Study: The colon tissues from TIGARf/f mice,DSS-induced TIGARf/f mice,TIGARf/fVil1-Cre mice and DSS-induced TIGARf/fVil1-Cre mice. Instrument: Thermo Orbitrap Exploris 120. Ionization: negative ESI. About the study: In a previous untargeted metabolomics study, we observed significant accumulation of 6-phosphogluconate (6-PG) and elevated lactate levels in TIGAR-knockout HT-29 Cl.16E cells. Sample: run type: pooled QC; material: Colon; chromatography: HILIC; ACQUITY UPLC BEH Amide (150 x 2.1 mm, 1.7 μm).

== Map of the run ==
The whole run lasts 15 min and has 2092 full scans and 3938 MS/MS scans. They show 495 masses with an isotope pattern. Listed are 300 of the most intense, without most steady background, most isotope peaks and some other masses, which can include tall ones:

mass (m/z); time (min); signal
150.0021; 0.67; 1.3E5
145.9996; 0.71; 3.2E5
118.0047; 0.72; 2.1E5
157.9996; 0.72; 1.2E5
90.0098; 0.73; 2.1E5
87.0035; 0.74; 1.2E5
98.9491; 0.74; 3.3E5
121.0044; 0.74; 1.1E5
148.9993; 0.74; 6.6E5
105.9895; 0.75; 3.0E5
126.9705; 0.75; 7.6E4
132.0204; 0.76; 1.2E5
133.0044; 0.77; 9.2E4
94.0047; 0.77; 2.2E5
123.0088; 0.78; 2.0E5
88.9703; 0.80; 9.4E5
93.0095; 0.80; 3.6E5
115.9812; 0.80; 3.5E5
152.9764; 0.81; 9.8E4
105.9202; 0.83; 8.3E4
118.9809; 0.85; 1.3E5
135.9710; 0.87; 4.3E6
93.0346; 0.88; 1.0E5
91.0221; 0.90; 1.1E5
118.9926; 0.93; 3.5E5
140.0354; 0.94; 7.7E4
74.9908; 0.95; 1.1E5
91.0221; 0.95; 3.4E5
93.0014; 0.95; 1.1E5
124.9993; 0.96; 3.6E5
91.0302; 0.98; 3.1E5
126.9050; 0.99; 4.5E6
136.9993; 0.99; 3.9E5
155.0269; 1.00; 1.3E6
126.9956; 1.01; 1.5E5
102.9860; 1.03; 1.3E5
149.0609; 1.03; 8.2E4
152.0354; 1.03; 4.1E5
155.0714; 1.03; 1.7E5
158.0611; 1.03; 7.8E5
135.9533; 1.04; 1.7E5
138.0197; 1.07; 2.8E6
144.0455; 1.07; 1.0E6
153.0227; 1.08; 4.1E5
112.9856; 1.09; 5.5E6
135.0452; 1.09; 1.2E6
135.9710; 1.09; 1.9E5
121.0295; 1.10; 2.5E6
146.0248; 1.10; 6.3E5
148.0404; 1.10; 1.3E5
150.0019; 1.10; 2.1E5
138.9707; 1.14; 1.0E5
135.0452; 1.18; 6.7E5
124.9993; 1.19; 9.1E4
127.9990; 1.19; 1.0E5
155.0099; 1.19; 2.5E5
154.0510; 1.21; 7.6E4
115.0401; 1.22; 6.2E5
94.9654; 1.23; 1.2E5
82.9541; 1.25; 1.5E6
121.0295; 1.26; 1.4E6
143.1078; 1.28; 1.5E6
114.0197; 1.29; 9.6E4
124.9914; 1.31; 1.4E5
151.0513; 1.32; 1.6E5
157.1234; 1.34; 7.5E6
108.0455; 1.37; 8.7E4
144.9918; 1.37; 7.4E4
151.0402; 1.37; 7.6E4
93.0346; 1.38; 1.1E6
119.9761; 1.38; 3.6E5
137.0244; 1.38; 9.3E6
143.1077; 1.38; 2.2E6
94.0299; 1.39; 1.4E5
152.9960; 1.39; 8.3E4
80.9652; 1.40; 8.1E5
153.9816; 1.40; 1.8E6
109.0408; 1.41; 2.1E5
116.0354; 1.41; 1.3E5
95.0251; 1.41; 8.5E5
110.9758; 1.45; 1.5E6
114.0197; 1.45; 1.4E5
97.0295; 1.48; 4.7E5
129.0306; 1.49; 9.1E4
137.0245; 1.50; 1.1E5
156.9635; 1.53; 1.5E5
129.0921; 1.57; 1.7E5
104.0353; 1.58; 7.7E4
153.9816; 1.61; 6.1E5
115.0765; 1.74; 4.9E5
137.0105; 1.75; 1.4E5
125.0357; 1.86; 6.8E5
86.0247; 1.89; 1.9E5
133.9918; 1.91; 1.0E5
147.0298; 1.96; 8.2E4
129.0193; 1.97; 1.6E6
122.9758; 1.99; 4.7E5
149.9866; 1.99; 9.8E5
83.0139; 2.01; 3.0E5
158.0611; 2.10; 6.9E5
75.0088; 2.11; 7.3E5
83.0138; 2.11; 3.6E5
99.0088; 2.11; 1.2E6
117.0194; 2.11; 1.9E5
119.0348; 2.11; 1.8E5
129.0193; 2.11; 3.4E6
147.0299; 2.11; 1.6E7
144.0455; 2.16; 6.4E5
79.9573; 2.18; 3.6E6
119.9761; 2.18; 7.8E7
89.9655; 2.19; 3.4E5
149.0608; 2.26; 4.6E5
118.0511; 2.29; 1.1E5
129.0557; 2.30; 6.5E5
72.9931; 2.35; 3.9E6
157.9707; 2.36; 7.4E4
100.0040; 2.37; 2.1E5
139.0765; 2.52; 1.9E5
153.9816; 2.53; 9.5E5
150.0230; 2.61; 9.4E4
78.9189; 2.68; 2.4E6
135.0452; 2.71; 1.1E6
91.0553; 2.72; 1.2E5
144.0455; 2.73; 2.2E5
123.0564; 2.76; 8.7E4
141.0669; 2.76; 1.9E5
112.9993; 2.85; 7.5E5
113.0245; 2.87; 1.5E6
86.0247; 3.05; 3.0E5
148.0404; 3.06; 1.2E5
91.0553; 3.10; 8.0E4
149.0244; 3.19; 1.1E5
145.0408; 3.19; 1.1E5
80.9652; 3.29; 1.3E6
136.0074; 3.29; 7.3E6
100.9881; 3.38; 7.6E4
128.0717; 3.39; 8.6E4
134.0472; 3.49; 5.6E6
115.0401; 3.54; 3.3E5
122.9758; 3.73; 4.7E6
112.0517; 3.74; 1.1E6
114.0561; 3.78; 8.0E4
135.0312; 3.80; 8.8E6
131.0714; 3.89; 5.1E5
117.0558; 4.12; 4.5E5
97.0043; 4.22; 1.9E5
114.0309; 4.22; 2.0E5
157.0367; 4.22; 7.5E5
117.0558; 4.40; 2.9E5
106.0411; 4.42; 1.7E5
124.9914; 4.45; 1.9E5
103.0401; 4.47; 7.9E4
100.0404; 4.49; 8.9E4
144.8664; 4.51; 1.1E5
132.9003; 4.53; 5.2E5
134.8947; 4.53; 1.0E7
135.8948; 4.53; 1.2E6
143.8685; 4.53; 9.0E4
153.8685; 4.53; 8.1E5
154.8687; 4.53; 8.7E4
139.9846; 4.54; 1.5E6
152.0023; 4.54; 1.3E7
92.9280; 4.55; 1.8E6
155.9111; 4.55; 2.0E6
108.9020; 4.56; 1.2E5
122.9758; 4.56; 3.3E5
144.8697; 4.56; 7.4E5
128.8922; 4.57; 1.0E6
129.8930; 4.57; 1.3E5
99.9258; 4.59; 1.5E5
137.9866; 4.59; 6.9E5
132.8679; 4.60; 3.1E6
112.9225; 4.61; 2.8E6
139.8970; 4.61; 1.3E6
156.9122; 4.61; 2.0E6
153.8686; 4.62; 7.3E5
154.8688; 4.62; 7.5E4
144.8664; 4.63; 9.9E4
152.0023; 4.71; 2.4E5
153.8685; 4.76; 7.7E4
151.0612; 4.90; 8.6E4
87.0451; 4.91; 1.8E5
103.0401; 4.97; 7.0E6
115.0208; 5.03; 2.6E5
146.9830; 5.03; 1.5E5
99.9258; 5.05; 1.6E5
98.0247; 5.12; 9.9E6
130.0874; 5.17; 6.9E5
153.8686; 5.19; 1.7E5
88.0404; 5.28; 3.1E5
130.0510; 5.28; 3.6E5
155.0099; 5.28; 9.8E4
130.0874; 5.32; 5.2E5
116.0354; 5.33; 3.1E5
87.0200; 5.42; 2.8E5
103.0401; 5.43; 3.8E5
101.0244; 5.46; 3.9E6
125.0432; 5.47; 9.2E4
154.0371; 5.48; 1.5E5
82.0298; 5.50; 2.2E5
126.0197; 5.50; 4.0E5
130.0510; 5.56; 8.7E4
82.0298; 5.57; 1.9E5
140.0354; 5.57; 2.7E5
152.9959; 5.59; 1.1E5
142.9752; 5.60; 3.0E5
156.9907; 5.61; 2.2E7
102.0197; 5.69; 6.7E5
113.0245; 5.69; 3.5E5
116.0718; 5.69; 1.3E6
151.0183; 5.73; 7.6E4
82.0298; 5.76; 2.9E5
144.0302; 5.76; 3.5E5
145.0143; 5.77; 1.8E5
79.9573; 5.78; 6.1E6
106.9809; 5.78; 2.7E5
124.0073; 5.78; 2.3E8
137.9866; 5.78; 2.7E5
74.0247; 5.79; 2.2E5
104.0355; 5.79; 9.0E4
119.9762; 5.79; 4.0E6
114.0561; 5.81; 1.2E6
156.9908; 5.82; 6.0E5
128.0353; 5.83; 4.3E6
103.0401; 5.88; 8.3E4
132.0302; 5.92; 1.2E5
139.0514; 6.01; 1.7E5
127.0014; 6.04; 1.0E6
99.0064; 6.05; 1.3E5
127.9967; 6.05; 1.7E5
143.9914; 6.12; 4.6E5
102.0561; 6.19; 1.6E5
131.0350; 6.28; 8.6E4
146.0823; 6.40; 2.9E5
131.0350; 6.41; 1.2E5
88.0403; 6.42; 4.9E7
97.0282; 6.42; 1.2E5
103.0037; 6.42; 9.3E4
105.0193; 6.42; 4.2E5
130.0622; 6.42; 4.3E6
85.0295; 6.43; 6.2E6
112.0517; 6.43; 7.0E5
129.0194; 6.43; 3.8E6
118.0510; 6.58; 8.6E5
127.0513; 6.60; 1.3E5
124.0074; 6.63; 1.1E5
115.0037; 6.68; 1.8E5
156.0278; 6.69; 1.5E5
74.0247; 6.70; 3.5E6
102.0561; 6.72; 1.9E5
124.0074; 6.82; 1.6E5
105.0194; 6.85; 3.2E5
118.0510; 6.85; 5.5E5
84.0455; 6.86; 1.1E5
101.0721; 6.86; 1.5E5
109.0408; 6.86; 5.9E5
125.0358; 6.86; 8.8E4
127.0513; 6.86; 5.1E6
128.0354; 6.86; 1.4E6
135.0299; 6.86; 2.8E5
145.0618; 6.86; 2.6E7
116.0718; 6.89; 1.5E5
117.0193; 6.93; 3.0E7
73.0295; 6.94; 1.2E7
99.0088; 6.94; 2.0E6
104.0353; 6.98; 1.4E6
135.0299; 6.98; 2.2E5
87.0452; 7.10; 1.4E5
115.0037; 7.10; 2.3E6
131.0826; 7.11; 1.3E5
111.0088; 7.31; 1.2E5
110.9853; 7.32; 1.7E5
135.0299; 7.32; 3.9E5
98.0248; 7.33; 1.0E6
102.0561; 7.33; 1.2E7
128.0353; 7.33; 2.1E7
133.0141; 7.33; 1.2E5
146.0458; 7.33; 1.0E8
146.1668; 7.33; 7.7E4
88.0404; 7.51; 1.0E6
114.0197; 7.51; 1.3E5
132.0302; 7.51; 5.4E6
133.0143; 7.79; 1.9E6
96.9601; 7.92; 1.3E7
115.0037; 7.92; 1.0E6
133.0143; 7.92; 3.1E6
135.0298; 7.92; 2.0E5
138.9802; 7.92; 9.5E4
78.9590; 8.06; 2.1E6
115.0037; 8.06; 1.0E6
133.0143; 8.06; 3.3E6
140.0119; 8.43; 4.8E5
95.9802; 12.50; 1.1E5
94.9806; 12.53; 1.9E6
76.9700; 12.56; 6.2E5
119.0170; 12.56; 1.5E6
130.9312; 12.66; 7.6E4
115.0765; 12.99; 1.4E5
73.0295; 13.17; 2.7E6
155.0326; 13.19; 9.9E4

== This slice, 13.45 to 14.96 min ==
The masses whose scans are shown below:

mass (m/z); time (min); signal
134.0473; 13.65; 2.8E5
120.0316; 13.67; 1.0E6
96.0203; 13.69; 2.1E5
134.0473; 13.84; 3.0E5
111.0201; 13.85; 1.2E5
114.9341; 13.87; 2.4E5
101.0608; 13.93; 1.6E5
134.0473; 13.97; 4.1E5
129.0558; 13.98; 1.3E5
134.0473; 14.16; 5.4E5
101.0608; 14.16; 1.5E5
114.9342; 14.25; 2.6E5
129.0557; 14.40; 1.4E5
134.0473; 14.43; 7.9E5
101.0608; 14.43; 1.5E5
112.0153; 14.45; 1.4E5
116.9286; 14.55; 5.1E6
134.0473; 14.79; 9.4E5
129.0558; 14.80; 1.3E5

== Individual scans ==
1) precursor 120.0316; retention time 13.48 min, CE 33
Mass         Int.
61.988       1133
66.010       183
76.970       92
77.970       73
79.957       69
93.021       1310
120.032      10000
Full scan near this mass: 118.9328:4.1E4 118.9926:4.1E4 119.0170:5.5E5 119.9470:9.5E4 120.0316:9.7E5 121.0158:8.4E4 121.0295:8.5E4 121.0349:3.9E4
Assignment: Composition C4H2N5-; not identified further. Estimated probability 1.00.

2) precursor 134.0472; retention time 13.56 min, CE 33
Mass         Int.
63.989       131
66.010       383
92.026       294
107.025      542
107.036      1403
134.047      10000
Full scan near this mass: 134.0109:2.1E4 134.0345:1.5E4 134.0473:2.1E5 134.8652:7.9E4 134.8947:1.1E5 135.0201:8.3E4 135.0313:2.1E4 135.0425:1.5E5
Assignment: C5H4N5-; most likely C5H5N5 as [M-H]-. No structure assigned. Estimated probability 0.99.
Structure candidates for C5H5N5 [M-H]-, most likely first: 0.38 Adenine, Nc1nc[nH]c2ncnc1-2 | 0.62 not listed
Peaks: 92.026 C4H2N3- loss of CH2N2 | 107.036 C4H3N4- loss of HCN | 134.047 C5H4N5- precursor

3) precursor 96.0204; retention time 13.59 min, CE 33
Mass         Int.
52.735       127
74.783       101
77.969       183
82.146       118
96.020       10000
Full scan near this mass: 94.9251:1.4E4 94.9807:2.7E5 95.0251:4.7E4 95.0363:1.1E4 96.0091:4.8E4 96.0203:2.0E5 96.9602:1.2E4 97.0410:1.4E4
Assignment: Composition C3H2N3O-; not identified further. This scan alone may not settle the call.

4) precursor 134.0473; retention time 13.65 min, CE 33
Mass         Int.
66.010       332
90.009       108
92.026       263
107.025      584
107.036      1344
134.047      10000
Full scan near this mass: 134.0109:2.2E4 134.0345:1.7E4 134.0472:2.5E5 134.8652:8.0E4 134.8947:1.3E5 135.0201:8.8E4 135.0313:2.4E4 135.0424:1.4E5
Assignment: C5H4N5-; most likely C5H5N5 as [M-H]-. No structure assigned. Estimated probability 0.99.
Structure candidates for C5H5N5 [M-H]-, most likely first: 0.38 Adenine, Nc1nc[nH]c2ncnc1-2 | 0.62 not listed
Peaks: 90.009 C4N3- loss of CH4N2 | 92.026 C4H2N3- loss of CH2N2 | 107.036 C4H3N4- loss of HCN | 134.047 C5H4N5- precursor

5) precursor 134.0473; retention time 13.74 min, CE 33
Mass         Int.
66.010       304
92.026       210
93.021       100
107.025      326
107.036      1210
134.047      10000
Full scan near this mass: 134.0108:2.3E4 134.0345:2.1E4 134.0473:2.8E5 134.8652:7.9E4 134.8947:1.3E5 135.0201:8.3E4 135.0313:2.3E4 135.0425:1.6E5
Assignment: C5H4N5-; most likely C5H5N5 as [M-H]-. No structure assigned. Estimated probability 0.99.
Structure candidates for C5H5N5 [M-H]-, most likely first: 0.38 Adenine, Nc1nc[nH]c2ncnc1-2 | 0.62 not listed
Peaks: 92.026 C4H2N3- loss of CH2N2 | 107.036 C4H3N4- loss of HCN | 134.047 C5H4N5- precursor

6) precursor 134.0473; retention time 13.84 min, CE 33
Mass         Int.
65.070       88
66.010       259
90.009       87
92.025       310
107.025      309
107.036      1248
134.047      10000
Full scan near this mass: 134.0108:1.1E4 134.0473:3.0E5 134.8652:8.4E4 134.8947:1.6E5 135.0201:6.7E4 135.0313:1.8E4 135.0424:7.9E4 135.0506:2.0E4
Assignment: C5H4N5-; most likely C5H5N5 as [M-H]-. No structure assigned. Estimated probability 0.99.
Structure candidates for C5H5N5 [M-H]-, most likely first: 0.38 Adenine, Nc1nc[nH]c2ncnc1-2 | 0.62 not listed
Peaks: 90.009 C4N3- loss of CH4N2 | 92.025 C4H2N3- loss of CH2N2 | 107.036 C4H3N4- loss of HCN | 134.047 C5H4N5- precursor

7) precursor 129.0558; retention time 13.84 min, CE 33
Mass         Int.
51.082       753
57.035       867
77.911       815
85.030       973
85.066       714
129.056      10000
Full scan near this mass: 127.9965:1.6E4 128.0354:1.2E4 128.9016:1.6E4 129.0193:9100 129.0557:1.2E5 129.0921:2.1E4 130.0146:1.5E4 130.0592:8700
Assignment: Composition C6H9O3-; not identified further. Estimated probability 1.00.
Peaks: 57.035 C3H5O- loss of C3H4O2 | 85.030 C4H5O2- loss of C2H4O | 85.066 C5H9O- loss of CO2 | 129.056 C6H9O3- precursor

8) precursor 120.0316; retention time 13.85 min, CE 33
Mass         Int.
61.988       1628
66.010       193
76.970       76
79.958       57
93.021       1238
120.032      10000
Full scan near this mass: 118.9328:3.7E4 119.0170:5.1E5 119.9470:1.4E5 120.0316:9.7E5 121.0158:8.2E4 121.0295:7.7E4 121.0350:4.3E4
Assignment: Composition C4H2N5-; not identified further.

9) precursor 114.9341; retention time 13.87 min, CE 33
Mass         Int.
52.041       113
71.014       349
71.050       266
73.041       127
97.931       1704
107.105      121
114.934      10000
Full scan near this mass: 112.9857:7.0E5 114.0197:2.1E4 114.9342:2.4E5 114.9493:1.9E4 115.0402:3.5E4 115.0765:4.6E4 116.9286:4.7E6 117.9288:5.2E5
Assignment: No confident match or formula.

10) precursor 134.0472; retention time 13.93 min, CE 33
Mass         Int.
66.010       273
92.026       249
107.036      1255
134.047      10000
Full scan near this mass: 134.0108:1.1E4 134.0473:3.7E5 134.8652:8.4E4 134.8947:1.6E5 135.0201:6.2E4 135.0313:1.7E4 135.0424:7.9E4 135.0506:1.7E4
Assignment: C5H4N5-; most likely C5H5N5 as [M-H]-. No structure assigned. Estimated probability 0.98.
Structure candidates for C5H5N5 [M-H]-, most likely first: 0.37 Adenine, Nc1nc[nH]c2ncnc1-2 | 0.63 not listed
Peaks: 92.026 C4H2N3- loss of CH2N2 | 107.036 C4H3N4- loss of HCN | 134.047 C5H4N5- precursor

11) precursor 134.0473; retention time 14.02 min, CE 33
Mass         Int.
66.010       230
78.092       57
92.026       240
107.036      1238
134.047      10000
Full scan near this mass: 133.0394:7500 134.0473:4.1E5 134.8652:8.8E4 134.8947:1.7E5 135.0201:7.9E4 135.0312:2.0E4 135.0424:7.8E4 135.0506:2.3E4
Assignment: C5H4N5-; most likely C5H5N5 as [M-H]-. No structure assigned. Estimated probability 0.98.
Structure candidates for C5H5N5 [M-H]-, most likely first: 0.37 Adenine, Nc1nc[nH]c2ncnc1-2 | 0.63 not listed
Peaks: 92.026 C4H2N3- loss of CH2N2 | 107.036 C4H3N4- loss of HCN | 134.047 C5H4N5- precursor

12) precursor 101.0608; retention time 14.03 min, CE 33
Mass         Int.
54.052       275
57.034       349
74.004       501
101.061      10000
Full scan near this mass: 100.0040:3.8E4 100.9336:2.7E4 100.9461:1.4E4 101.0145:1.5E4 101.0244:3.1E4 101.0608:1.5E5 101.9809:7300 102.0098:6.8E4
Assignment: C5H9O2-; most likely C5H10O2 as [M-H]-. No structure assigned.

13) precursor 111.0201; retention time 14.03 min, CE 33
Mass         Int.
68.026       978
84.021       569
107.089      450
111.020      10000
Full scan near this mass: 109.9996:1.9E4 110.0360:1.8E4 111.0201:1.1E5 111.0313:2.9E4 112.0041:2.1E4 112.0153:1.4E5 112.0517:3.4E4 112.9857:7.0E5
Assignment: Tentative composition C4H3N2O2-.

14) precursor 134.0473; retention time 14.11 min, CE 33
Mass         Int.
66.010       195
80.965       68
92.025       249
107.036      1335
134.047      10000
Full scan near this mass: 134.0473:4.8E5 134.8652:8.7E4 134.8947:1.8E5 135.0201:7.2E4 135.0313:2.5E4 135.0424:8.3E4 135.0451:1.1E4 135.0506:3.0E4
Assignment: C5H5N5, seen as [M-H]-; assigned to Adenine, Nc1nc[nH]c2ncnc1-2. Estimated probability 0.92.
Structure candidates for C5H5N5 [M-H]-, most likely first: 0.92 Adenine, Nc1nc[nH]c2ncnc1-2 | 0.08 not listed
Peaks: 92.025 C4H2N3- loss of CH2N2 | 107.036 C4H3N4- loss of HCN | 134.047 C5H4N5- precursor

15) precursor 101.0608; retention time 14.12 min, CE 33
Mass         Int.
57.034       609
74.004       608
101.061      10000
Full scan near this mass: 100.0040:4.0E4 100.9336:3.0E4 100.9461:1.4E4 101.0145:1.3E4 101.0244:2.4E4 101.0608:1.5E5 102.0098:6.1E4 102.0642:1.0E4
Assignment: C5H9O2-; most likely C5H10O2 as [M-H]-. No structure assigned. Estimated probability 0.99.
Structure candidates for C5H10O2 [M-H]-, most likely first: 0.28 Pivalic acid, CC(C)(C)C(=O)O | 0.13 isovalerate, CC(C)CC(=O)O | 0.12 2-methylbutanoate, CCC(C)C(=O)O | 0.47 not listed
Peaks: 57.034 C3H5O- loss of C2H4O | 101.061 C5H9O2- precursor

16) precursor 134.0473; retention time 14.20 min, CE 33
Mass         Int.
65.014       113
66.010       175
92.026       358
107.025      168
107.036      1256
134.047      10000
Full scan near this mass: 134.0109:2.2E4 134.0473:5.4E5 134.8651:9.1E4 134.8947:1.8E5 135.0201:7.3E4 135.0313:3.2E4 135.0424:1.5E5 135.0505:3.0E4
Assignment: C5H4N5-; most likely C5H5N5 as [M-H]-. No structure assigned. Estimated probability 0.99.
Structure candidates for C5H5N5 [M-H]-, most likely first: 0.38 Adenine, Nc1nc[nH]c2ncnc1-2 | 0.62 not listed
Peaks: 65.014 C3HN2- loss of C2H3N3 | 92.026 C4H2N3- loss of CH2N2 | 107.036 C4H3N4- loss of HCN | 134.047 C5H4N5- precursor

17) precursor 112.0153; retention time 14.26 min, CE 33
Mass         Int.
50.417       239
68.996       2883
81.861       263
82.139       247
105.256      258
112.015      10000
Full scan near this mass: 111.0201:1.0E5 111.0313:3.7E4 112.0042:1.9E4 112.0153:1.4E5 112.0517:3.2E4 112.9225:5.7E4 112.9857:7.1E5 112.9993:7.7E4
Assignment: Composition C3H2N3O2-; not identified further. This scan alone may not settle the call.

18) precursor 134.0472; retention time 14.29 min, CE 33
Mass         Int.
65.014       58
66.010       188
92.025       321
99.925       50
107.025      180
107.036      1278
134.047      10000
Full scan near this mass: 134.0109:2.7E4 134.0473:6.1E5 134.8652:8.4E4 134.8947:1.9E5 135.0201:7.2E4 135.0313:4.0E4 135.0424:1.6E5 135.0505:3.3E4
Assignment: C5H4N5-; most likely C5H5N5 as [M-H]-. No structure assigned. Estimated probability 0.99.
Structure candidates for C5H5N5 [M-H]-, most likely first: 0.38 Adenine, Nc1nc[nH]c2ncnc1-2 | 0.62 not listed
Peaks: 65.014 C3HN2- loss of C2H3N3 | 92.025 C4H2N3- loss of CH2N2 | 107.036 C4H3N4- loss of HCN | 134.047 C5H4N5- precursor

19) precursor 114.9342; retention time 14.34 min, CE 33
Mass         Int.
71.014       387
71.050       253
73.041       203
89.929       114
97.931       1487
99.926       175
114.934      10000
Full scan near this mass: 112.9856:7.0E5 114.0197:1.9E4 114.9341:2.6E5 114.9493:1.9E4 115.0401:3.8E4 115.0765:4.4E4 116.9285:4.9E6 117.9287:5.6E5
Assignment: Unknown.

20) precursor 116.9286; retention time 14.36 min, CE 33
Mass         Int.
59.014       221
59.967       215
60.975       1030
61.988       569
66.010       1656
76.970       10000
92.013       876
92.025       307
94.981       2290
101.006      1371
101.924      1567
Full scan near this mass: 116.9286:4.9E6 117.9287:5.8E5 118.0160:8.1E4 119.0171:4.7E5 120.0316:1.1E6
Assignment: Reads as inorganic or metal-containing ion. Estimated probability 0.80.

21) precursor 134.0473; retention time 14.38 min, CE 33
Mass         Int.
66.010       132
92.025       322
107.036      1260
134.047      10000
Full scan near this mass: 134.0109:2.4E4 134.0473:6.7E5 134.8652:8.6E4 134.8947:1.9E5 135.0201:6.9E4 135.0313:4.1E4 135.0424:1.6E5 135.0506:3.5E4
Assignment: C5H4N5-; most likely C5H5N5 as [M-H]-. No structure assigned. Estimated probability 0.99.
Structure candidates for C5H5N5 [M-H]-, most likely first: 0.32 Adenine, Nc1nc[nH]c2ncnc1-2 | 0.03 1H-Pyrazolo[3,4-d]pyrimidin-4-amine, Nc1ncnc2[nH]ncc12 | 0.65 not listed
Peaks: 92.025 C4H2N3- loss of CH2N2 | 107.036 C4H3N4- loss of HCN | 134.047 C5H4N5- precursor

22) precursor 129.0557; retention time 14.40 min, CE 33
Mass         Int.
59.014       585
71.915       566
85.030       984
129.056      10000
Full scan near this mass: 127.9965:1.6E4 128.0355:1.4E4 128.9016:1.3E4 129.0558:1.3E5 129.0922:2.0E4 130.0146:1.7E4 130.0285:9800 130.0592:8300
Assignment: Composition C6H9O3-; not identified further. Estimated probability 1.00.
Peaks: 59.014 C2H3O2- loss of C4H6O | 85.030 C4H5O2- loss of C2H4O | 129.056 C6H9O3- precursor

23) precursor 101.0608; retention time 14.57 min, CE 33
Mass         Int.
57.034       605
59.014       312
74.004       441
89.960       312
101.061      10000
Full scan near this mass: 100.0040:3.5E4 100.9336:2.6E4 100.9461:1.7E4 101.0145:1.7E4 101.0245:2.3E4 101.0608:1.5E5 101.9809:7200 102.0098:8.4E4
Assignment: C5H9O2-; most likely C5H10O2 as [M-H]-. No structure assigned. Estimated probability 0.92.
Structure candidates for C5H10O2 [M-H]-, most likely first: 0.25 2-methylbutanoate, CCC(C)C(=O)O | 0.11 Pivalic acid, CC(C)(C)C(=O)O | 0.10 isovalerate, CC(C)CC(=O)O | 0.54 not listed
Peaks: 57.034 C3H5O- loss of C2H4O | 59.014 C2H3O2- loss of C3H6 | 101.061 C5H9O2- precursor

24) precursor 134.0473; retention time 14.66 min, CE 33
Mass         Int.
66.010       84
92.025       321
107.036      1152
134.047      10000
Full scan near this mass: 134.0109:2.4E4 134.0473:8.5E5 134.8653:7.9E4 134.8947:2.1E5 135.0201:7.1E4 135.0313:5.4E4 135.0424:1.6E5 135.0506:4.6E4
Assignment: C5H4N5-; most likely C5H5N5 as [M-H]-. No structure assigned. Estimated probability 0.99.
Structure candidates for C5H5N5 [M-H]-, most likely first: 0.32 Adenine, Nc1nc[nH]c2ncnc1-2 | 0.03 1H-Pyrazolo[3,4-d]pyrimidin-4-amine, Nc1ncnc2[nH]ncc12 | 0.65 not listed
Peaks: 92.025 C4H2N3- loss of CH2N2 | 107.036 C4H3N4- loss of HCN | 134.047 C5H4N5- precursor

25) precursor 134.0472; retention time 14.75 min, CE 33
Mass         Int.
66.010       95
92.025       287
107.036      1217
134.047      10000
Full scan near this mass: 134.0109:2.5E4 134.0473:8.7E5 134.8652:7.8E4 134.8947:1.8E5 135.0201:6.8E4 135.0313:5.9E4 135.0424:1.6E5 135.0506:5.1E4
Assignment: C5H4N5-; most likely C5H5N5 as [M-H]-. No structure assigned. Estimated probability 0.99.
Structure candidates for C5H5N5 [M-H]-, most likely first: 0.32 Adenine, Nc1nc[nH]c2ncnc1-2 | 0.03 1H-Pyrazolo[3,4-d]pyrimidin-4-amine, Nc1ncnc2[nH]ncc12 | 0.65 not listed
Peaks: 92.025 C4H2N3- loss of CH2N2 | 107.036 C4H3N4- loss of HCN | 134.047 C5H4N5- precursor

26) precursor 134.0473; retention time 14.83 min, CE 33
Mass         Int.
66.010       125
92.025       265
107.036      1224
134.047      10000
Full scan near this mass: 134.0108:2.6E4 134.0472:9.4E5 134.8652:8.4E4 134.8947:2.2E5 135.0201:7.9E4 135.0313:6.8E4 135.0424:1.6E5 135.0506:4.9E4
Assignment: C5H4N5-; most likely C5H5N5 as [M-H]-. No structure assigned. Estimated probability 0.99.
Structure candidates for C5H5N5 [M-H]-, most likely first: 0.32 Adenine, Nc1nc[nH]c2ncnc1-2 | 0.03 1H-Pyrazolo[3,4-d]pyrimidin-4-amine, Nc1ncnc2[nH]ncc12 | 0.65 not listed
Peaks: 92.025 C4H2N3- loss of CH2N2 | 107.036 C4H3N4- loss of HCN | 134.047 C5H4N5- precursor

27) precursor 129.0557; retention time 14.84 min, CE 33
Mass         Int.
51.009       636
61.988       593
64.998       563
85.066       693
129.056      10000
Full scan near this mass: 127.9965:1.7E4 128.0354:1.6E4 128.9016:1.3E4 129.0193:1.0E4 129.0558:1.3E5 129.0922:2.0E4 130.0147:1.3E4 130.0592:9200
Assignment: Composition C6H9O3-; not identified further. Estimated probability 1.00.
Peaks: 85.066 C5H9O- loss of CO2 | 129.056 C6H9O3- precursor

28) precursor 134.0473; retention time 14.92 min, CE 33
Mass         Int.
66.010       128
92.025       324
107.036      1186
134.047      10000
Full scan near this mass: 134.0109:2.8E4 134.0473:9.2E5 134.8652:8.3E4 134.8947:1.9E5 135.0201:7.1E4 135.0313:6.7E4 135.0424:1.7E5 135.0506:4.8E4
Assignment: C5H4N5-; most likely C5H5N5 as [M-H]-. No structure assigned. Estimated probability 0.99.
Structure candidates for C5H5N5 [M-H]-, most likely first: 0.32 Adenine, Nc1nc[nH]c2ncnc1-2 | 0.03 1H-Pyrazolo[3,4-d]pyrimidin-4-amine, Nc1ncnc2[nH]ncc12 | 0.65 not listed
Peaks: 92.025 C4H2N3- loss of CH2N2 | 107.036 C4H3N4- loss of HCN | 134.047 C5H4N5- precursor

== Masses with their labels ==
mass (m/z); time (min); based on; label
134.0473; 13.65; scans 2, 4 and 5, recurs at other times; probably C5H5N5 [M-H]- (perhaps background, or a peak's tail)
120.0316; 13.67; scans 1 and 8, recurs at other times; C4H2N5- (perhaps background, or a peak's tail)
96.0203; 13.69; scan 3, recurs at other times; probably C3H2N3O- (perhaps background, or a peak's tail)
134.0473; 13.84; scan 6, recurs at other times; probably C5H5N5 [M-H]- (perhaps background, or a peak's tail)
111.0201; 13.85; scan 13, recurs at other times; tentatively C4H3N2O2- (perhaps background, or a peak's tail)
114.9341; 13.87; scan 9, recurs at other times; unassigned (perhaps background, or a peak's tail)
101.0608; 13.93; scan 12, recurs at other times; probably C5H10O2 [M-H]- (perhaps background, or a peak's tail)
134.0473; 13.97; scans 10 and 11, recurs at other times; probably C5H5N5 [M-H]- (perhaps background, or a peak's tail)
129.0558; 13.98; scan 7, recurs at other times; C6H9O3- (perhaps background, or a peak's tail)
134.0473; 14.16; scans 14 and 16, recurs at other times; Adenine, C5H5N5 [M-H]- (perhaps background, or a peak's tail)
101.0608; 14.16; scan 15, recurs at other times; probably C5H10O2 [M-H]- (perhaps background, or a peak's tail)
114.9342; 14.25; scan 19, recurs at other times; unassigned (perhaps background, or a peak's tail)
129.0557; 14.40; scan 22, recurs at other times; C6H9O3- (perhaps background, or a peak's tail)
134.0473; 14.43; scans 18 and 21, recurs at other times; probably C5H5N5 [M-H]- (perhaps background, or a peak's tail)
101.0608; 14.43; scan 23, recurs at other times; probably C5H10O2 [M-H]- (perhaps background, or a peak's tail)
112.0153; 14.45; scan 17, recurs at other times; probably C3H2N3O2- (perhaps background, or a peak's tail)
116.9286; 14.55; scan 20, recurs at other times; probably an inorganic or metal-containing ion (perhaps background, or a peak's tail)
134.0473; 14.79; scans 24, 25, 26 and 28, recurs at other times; probably C5H5N5 [M-H]- (perhaps background, or a peak's tail)
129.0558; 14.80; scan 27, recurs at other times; C6H9O3- (perhaps background, or a peak's tail)